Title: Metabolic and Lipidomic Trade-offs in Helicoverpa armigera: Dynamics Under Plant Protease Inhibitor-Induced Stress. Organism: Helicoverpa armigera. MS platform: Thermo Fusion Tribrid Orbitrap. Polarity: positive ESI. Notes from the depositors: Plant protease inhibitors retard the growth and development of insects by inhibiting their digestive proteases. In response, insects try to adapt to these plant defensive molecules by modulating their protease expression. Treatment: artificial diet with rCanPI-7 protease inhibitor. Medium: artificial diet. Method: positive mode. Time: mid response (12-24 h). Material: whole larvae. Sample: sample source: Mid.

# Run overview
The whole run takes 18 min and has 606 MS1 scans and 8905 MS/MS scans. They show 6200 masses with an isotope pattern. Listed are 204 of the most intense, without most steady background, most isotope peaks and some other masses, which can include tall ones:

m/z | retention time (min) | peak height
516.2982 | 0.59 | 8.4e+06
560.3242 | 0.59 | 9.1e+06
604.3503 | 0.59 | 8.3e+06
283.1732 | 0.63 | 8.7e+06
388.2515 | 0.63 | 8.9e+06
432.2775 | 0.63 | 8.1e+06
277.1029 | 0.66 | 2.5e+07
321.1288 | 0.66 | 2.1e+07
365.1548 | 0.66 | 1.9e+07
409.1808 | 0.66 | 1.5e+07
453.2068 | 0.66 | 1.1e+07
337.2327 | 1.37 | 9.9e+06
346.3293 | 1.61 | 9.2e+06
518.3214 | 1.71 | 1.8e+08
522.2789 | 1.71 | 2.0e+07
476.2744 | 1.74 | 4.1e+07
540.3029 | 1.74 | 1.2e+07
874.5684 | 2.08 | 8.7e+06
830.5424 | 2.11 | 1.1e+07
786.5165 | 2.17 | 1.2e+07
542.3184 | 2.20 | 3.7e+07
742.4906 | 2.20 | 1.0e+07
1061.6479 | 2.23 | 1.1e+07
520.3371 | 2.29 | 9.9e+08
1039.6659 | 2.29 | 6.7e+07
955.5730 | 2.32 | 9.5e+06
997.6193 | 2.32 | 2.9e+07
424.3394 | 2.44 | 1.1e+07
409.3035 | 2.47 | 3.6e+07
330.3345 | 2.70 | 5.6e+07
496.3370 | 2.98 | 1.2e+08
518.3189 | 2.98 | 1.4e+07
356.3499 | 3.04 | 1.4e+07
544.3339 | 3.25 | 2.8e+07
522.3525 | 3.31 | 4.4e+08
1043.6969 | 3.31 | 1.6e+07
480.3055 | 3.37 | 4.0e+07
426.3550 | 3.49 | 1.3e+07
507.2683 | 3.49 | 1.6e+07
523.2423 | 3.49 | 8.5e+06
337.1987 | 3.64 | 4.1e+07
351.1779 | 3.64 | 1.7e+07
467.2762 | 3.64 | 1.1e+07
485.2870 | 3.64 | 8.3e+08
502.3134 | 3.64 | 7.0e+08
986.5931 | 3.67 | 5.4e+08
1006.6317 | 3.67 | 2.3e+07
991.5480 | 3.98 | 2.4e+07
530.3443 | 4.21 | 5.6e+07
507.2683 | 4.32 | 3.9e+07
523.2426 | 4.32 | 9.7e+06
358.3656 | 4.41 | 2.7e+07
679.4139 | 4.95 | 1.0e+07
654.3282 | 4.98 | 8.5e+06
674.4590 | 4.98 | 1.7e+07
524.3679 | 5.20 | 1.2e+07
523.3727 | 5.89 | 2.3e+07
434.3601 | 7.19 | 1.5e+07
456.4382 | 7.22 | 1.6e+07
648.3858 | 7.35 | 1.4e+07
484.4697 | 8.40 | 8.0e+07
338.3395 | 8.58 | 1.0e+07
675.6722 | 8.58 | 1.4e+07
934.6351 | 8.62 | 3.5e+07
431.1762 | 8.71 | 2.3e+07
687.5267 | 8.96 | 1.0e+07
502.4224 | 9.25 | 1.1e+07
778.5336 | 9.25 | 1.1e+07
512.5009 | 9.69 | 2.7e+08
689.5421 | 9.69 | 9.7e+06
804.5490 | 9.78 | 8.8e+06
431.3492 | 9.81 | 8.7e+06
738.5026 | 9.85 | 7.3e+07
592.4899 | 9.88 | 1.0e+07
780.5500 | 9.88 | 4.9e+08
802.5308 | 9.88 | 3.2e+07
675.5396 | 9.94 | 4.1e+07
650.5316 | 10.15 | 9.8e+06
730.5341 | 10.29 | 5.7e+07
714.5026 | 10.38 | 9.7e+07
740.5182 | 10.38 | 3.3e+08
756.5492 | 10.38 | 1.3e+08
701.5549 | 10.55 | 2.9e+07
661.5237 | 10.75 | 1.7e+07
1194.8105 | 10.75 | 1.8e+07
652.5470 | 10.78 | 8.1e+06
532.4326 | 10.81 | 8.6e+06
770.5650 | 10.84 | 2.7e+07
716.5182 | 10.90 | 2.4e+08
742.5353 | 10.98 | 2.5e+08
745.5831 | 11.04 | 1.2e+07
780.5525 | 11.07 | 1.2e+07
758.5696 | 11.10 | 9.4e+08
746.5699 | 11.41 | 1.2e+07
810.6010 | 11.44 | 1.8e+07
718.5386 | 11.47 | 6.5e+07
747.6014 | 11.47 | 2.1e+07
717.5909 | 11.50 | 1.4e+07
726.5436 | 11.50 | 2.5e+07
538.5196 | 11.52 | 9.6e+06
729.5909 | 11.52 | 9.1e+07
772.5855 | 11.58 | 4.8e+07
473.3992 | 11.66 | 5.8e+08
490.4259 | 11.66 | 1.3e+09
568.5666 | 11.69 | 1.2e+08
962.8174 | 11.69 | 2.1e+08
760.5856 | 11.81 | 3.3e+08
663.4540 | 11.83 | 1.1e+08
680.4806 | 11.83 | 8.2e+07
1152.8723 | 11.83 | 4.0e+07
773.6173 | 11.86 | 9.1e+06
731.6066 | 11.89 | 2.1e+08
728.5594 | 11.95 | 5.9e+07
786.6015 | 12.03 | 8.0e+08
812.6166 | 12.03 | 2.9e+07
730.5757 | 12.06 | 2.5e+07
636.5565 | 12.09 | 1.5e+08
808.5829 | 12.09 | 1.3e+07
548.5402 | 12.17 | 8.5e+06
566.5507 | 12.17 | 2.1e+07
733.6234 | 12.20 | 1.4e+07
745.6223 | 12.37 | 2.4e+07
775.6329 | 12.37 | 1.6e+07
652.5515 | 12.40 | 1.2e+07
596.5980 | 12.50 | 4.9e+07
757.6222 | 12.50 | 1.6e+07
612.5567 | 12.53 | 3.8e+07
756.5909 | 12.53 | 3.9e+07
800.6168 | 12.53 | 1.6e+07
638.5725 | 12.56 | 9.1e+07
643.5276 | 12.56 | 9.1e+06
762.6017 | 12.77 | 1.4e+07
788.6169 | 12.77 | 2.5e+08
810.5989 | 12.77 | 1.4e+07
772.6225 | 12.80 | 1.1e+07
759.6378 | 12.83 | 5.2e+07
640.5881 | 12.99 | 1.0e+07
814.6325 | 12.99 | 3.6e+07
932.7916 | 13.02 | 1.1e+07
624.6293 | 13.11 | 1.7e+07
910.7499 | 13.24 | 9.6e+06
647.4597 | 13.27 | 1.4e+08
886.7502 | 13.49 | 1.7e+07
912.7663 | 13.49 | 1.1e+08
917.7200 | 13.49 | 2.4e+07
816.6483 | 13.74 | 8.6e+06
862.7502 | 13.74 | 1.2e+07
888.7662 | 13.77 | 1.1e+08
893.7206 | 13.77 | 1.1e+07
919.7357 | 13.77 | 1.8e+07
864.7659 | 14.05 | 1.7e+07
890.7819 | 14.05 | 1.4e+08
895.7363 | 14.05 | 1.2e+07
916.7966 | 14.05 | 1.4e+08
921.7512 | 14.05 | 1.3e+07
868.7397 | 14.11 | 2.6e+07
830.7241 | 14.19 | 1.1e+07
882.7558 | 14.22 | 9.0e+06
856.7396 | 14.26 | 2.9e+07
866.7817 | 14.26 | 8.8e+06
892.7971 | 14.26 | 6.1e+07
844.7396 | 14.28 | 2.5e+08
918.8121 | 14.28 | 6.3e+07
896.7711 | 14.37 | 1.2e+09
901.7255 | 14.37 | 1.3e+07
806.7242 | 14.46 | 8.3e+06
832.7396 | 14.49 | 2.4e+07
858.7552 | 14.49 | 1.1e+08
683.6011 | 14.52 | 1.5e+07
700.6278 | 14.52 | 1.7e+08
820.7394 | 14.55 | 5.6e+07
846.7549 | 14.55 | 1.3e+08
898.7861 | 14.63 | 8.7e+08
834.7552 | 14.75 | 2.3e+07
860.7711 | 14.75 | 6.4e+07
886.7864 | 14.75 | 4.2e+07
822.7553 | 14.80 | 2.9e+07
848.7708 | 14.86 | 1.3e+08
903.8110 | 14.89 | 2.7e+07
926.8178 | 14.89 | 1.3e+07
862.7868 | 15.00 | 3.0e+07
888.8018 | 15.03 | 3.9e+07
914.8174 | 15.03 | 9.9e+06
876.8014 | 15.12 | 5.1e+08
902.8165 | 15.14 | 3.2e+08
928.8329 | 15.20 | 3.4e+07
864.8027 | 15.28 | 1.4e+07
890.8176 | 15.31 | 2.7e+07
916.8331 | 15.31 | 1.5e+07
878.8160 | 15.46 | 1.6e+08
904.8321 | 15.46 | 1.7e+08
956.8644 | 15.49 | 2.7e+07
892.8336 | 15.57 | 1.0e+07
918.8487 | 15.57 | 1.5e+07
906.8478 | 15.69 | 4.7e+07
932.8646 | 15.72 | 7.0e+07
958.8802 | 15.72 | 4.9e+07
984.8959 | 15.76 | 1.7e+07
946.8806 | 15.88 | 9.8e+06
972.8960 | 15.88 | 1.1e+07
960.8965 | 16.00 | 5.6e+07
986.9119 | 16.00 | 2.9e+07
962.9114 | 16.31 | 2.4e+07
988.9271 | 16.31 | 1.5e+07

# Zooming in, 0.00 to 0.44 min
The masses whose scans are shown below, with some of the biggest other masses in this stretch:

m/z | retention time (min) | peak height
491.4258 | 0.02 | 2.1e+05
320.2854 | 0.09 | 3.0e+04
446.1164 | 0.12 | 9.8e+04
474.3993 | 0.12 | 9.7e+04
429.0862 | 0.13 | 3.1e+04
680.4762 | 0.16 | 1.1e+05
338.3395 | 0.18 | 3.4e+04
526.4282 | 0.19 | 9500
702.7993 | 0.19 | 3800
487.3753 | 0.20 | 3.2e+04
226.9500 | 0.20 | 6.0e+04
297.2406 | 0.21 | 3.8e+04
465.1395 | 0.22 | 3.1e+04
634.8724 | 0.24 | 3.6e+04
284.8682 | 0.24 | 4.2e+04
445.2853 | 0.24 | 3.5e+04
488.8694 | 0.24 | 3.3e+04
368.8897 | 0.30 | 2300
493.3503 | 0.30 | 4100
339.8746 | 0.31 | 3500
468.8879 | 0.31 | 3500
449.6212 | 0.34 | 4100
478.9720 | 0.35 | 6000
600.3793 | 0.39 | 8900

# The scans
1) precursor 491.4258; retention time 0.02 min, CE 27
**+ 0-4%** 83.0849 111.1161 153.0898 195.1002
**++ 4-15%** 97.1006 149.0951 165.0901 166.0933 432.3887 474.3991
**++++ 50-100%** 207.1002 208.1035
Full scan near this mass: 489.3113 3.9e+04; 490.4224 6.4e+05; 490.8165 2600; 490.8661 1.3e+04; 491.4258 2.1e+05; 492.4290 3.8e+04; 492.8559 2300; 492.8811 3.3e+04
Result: Tentatively alpha-TOCHOPHERYL ACETATE, CC(=O)Oc1c(C)c(C)c2c(c1C)CCC(C)(CCCC(C)CCCC(C)CCCC(C)C)O2 or a related isomer (C31H52O3, [M+NH4]+). Class: Prenol lipids. What was isolated is the M+1 isotope of that ion.

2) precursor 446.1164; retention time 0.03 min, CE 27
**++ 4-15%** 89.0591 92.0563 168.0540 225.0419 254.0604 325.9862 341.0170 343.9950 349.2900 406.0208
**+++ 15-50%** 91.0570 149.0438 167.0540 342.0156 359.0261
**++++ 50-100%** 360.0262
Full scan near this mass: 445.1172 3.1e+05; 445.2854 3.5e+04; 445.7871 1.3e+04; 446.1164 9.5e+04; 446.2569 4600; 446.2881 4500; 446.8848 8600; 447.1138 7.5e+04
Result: Small ions: 89.0591 C4H9O2+. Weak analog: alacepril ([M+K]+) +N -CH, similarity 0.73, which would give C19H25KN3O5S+.

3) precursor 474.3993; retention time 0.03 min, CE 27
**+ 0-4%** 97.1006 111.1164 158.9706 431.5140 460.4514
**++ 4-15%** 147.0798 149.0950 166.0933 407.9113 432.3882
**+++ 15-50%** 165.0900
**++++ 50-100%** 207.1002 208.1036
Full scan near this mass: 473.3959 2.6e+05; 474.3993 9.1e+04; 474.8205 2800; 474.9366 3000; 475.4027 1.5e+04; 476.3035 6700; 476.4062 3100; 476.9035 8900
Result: Tentatively alpha-TOCHOPHERYL ACETATE, CC(=O)Oc1c(C)c(C)c2c(c1C)CCC(C)(CCCC(C)CCCC(C)CCCC(C)C)O2 or a related isomer (C31H52O3, [M+H]+). Class: Prenol lipids. What was isolated is the M+1 isotope of that ion.

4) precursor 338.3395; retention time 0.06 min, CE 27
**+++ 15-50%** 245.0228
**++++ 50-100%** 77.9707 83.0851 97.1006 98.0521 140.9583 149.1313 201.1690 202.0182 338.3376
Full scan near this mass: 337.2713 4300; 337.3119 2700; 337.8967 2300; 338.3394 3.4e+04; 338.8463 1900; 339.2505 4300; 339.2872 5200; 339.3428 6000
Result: The ion is C22H44NO+. A better scan would help confirm this. Some main peaks are unassigned, so the spectrum may be mixed.

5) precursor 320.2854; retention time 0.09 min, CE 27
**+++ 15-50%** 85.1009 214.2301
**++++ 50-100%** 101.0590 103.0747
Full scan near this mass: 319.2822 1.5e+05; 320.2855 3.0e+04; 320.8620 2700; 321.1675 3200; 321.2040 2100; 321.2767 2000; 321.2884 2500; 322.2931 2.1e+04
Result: Ion C18H39O4+, likely [M+H]+ of C18H38O4; structure open. What was isolated is the M+1 isotope of that ion.

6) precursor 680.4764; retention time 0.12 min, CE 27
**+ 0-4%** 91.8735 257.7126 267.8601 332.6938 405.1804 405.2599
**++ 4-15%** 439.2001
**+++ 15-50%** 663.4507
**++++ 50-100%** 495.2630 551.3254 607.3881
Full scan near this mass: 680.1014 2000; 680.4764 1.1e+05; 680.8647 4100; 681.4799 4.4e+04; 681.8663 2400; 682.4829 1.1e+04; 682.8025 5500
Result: Likely Tris(2,4-di-tert-butylphenyl)phosphate, CC(C)(C)c1ccc(OP(=O)(Oc2ccc(C(C)(C)C)cc2C(C)(C)C)Oc2ccc(C(C)(C)C)cc2C(C)(C)C)c(C(C)(C)C)c1 or a close isomer (C42H63O4P, [M+NH4]+). Class: Organic phosphoric acids and derivatives.
Ranked candidates for C42H63O4P [M+NH4]+:
- 0.35 Tris(2,4-di-tert-butylphenyl)phosphate, CC(C)(C)c1ccc(OP(=O)(Oc2ccc(C(C)(C)C)cc2C(C)(C)C)Oc2ccc(C(C)(C)C)cc2C(C)(C)C)c(C(C)(C)C)c1
- 0.04 tris(3,5-ditert-butylphenyl) phosphate, CC(C)(C)c1cc(OP(=O)(Oc2cc(C(C)(C)C)cc(C(C)(C)C)c2)Oc2cc(C(C)(C)C)cc(C(C)(C)C)c2)cc(C(C)(C)C)c1
- 0.61 something else
Peak assignments:
- 439.2001 C26H32O4P+
- 495.2630 C30H40O4P+
- 551.3254 C34H48O4P+
- 607.3881 C38H56O4P+
- 663.4507 C42H64O4P+

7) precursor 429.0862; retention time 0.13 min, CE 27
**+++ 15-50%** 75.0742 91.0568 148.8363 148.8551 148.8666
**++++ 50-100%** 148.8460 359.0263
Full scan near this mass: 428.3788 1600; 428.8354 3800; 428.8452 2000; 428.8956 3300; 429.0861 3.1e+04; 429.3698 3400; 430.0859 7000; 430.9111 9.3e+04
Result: Reads as inorganic or metal-containing ion.

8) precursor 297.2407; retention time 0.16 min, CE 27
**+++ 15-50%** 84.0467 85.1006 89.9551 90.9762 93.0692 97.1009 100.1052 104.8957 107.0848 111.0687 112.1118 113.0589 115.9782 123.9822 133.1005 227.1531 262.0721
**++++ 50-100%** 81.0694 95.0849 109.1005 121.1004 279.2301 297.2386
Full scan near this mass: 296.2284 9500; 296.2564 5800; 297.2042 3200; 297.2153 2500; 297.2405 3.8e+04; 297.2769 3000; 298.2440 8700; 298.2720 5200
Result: Best ion formula, uncertain: C18H33O3+.
Peak assignments:
- 81.0694 C6H9+
- 85.1006 C6H13+
- 93.0692 C7H9+
- 95.0849 C7H11+
- 97.1009 C7H13+
- 107.0848 C8H11+
- 109.1005 C8H13+
- 113.0589 C6H9O2+
- 121.1004 C9H13+
- 133.1005 C10H13+
- 279.2301 C18H31O2+
- 297.2386 C18H33O3+ precursor

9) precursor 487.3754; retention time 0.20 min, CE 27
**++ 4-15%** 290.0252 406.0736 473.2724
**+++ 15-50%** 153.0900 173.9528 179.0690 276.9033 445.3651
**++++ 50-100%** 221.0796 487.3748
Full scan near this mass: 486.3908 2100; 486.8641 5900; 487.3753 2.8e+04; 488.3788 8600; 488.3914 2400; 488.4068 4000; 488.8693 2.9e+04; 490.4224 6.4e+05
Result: Best ion formula, uncertain: C31H51O4+.
Peak assignments:
- 153.0900 C9H13O2+
- 179.0690 C10H11O3+
- 221.0796 C12H13O4+
- 445.3651 C29H49O3+
- 487.3748 C31H51O4+ precursor

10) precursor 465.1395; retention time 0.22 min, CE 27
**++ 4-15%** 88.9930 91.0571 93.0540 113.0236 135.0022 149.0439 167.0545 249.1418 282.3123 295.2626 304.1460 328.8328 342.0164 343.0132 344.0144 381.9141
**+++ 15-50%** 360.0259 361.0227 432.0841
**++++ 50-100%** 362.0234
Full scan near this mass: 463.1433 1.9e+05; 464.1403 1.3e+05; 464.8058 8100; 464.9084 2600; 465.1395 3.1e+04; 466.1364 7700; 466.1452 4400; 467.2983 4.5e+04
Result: Small ions: 113.0236 C5H5O3+, 93.0540 C3H9O3+.

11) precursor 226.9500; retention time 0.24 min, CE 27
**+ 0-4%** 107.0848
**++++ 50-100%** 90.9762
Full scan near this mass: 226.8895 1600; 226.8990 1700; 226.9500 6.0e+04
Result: Reads as salt cluster ion.

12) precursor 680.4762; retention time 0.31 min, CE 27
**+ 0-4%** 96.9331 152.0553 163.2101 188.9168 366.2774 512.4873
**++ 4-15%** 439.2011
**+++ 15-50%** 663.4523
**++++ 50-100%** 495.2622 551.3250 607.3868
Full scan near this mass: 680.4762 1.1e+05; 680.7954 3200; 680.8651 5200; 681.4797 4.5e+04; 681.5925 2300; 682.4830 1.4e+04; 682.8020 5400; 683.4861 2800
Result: Likely Tris(2,4-di-tert-butylphenyl)phosphate, CC(C)(C)c1ccc(OP(=O)(Oc2ccc(C(C)(C)C)cc2C(C)(C)C)Oc2ccc(C(C)(C)C)cc2C(C)(C)C)c(C(C)(C)C)c1 or a close isomer (C42H63O4P, [M+NH4]+). Class: Organic phosphoric acids and derivatives.
Ranked candidates for C42H63O4P [M+NH4]+:
- 0.35 Tris(2,4-di-tert-butylphenyl)phosphate, CC(C)(C)c1ccc(OP(=O)(Oc2ccc(C(C)(C)C)cc2C(C)(C)C)Oc2ccc(C(C)(C)C)cc2C(C)(C)C)c(C(C)(C)C)c1
- 0.04 tris(3,5-ditert-butylphenyl) phosphate, CC(C)(C)c1cc(OP(=O)(Oc2cc(C(C)(C)C)cc(C(C)(C)C)c2)Oc2cc(C(C)(C)C)cc(C(C)(C)C)c2)cc(C(C)(C)C)c1
- 0.61 something else
Peak assignments:
- 439.2011 C26H32O4P+
- 495.2622 C30H40O4P+
- 551.3250 C34H48O4P+
- 607.3868 C38H56O4P+
- 663.4523 C42H64O4P+

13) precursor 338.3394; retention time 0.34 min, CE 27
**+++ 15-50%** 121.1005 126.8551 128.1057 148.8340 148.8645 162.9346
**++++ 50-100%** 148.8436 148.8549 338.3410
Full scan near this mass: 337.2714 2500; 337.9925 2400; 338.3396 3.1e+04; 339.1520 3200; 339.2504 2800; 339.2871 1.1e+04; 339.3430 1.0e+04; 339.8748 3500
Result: The ion is C22H44NO+. A better scan would help confirm this. Some main peaks are unassigned, so the spectrum may be mixed.

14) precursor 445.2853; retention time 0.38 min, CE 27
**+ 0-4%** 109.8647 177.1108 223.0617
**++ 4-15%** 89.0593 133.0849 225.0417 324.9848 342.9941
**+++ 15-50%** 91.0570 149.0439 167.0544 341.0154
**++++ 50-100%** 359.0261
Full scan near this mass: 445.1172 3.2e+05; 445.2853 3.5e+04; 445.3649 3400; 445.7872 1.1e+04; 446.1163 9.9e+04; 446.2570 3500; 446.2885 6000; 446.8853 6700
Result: Reads as siloxane background ion. The spectrum may be mixed.

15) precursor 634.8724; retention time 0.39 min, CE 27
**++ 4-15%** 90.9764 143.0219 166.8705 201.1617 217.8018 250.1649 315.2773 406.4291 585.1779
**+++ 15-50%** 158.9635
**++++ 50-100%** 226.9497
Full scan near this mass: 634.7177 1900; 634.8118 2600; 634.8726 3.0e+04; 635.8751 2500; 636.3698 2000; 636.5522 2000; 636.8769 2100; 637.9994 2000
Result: Reads as salt cluster ion.

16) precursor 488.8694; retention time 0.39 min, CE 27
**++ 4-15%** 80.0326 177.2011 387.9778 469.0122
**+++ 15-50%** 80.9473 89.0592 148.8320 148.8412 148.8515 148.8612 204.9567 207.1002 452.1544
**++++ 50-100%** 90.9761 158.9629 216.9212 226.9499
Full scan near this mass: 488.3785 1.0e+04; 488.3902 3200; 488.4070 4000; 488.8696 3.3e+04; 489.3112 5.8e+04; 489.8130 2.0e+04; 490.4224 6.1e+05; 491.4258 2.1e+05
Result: Reads as inorganic or metal-containing ion. The spectrum may be mixed.

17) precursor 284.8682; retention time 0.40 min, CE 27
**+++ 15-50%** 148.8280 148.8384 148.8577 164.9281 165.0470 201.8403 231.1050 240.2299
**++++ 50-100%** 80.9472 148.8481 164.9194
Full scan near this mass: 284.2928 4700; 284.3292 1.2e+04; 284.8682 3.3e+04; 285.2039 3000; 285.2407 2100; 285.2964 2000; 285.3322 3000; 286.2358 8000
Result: Reads as inorganic or metal-containing ion. The spectrum may be mixed.

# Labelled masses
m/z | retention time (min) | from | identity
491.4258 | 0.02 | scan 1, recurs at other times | perhaps an isotope peak of C31H56NO3+ (perhaps background, or a peak's tail)
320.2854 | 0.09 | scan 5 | perhaps an isotope peak of C18H39O4+
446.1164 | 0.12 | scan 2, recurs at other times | unlabelled (perhaps background, or a peak's tail)
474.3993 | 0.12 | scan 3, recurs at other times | perhaps an isotope peak of C31H53O3+ (perhaps background, or a peak's tail)
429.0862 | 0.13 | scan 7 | probably an inorganic or metal-containing ion
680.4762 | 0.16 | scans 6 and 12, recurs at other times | likely Tris(2,4-di-tert-butylphenyl)phosphate or an isomer, C42H63O4P [M+NH4]+, usually a lab contaminant (perhaps background, or a peak's tail)
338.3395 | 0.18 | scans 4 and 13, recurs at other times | probably C22H44NO+ (the spectrum may be mixed) (perhaps background, or a peak's tail)
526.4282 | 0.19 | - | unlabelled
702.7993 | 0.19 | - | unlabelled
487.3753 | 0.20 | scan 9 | tentatively C31H51O4+
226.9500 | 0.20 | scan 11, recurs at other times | probably a salt cluster ion (perhaps background, or a peak's tail)
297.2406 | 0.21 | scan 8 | tentatively C18H33O3+
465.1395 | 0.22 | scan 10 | unlabelled
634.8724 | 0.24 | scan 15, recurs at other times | probably a salt cluster ion (perhaps background, or a peak's tail)
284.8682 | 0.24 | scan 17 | probably an inorganic or metal-containing ion
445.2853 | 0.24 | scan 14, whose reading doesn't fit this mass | unlabelled
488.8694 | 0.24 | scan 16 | probably an inorganic or metal-containing ion
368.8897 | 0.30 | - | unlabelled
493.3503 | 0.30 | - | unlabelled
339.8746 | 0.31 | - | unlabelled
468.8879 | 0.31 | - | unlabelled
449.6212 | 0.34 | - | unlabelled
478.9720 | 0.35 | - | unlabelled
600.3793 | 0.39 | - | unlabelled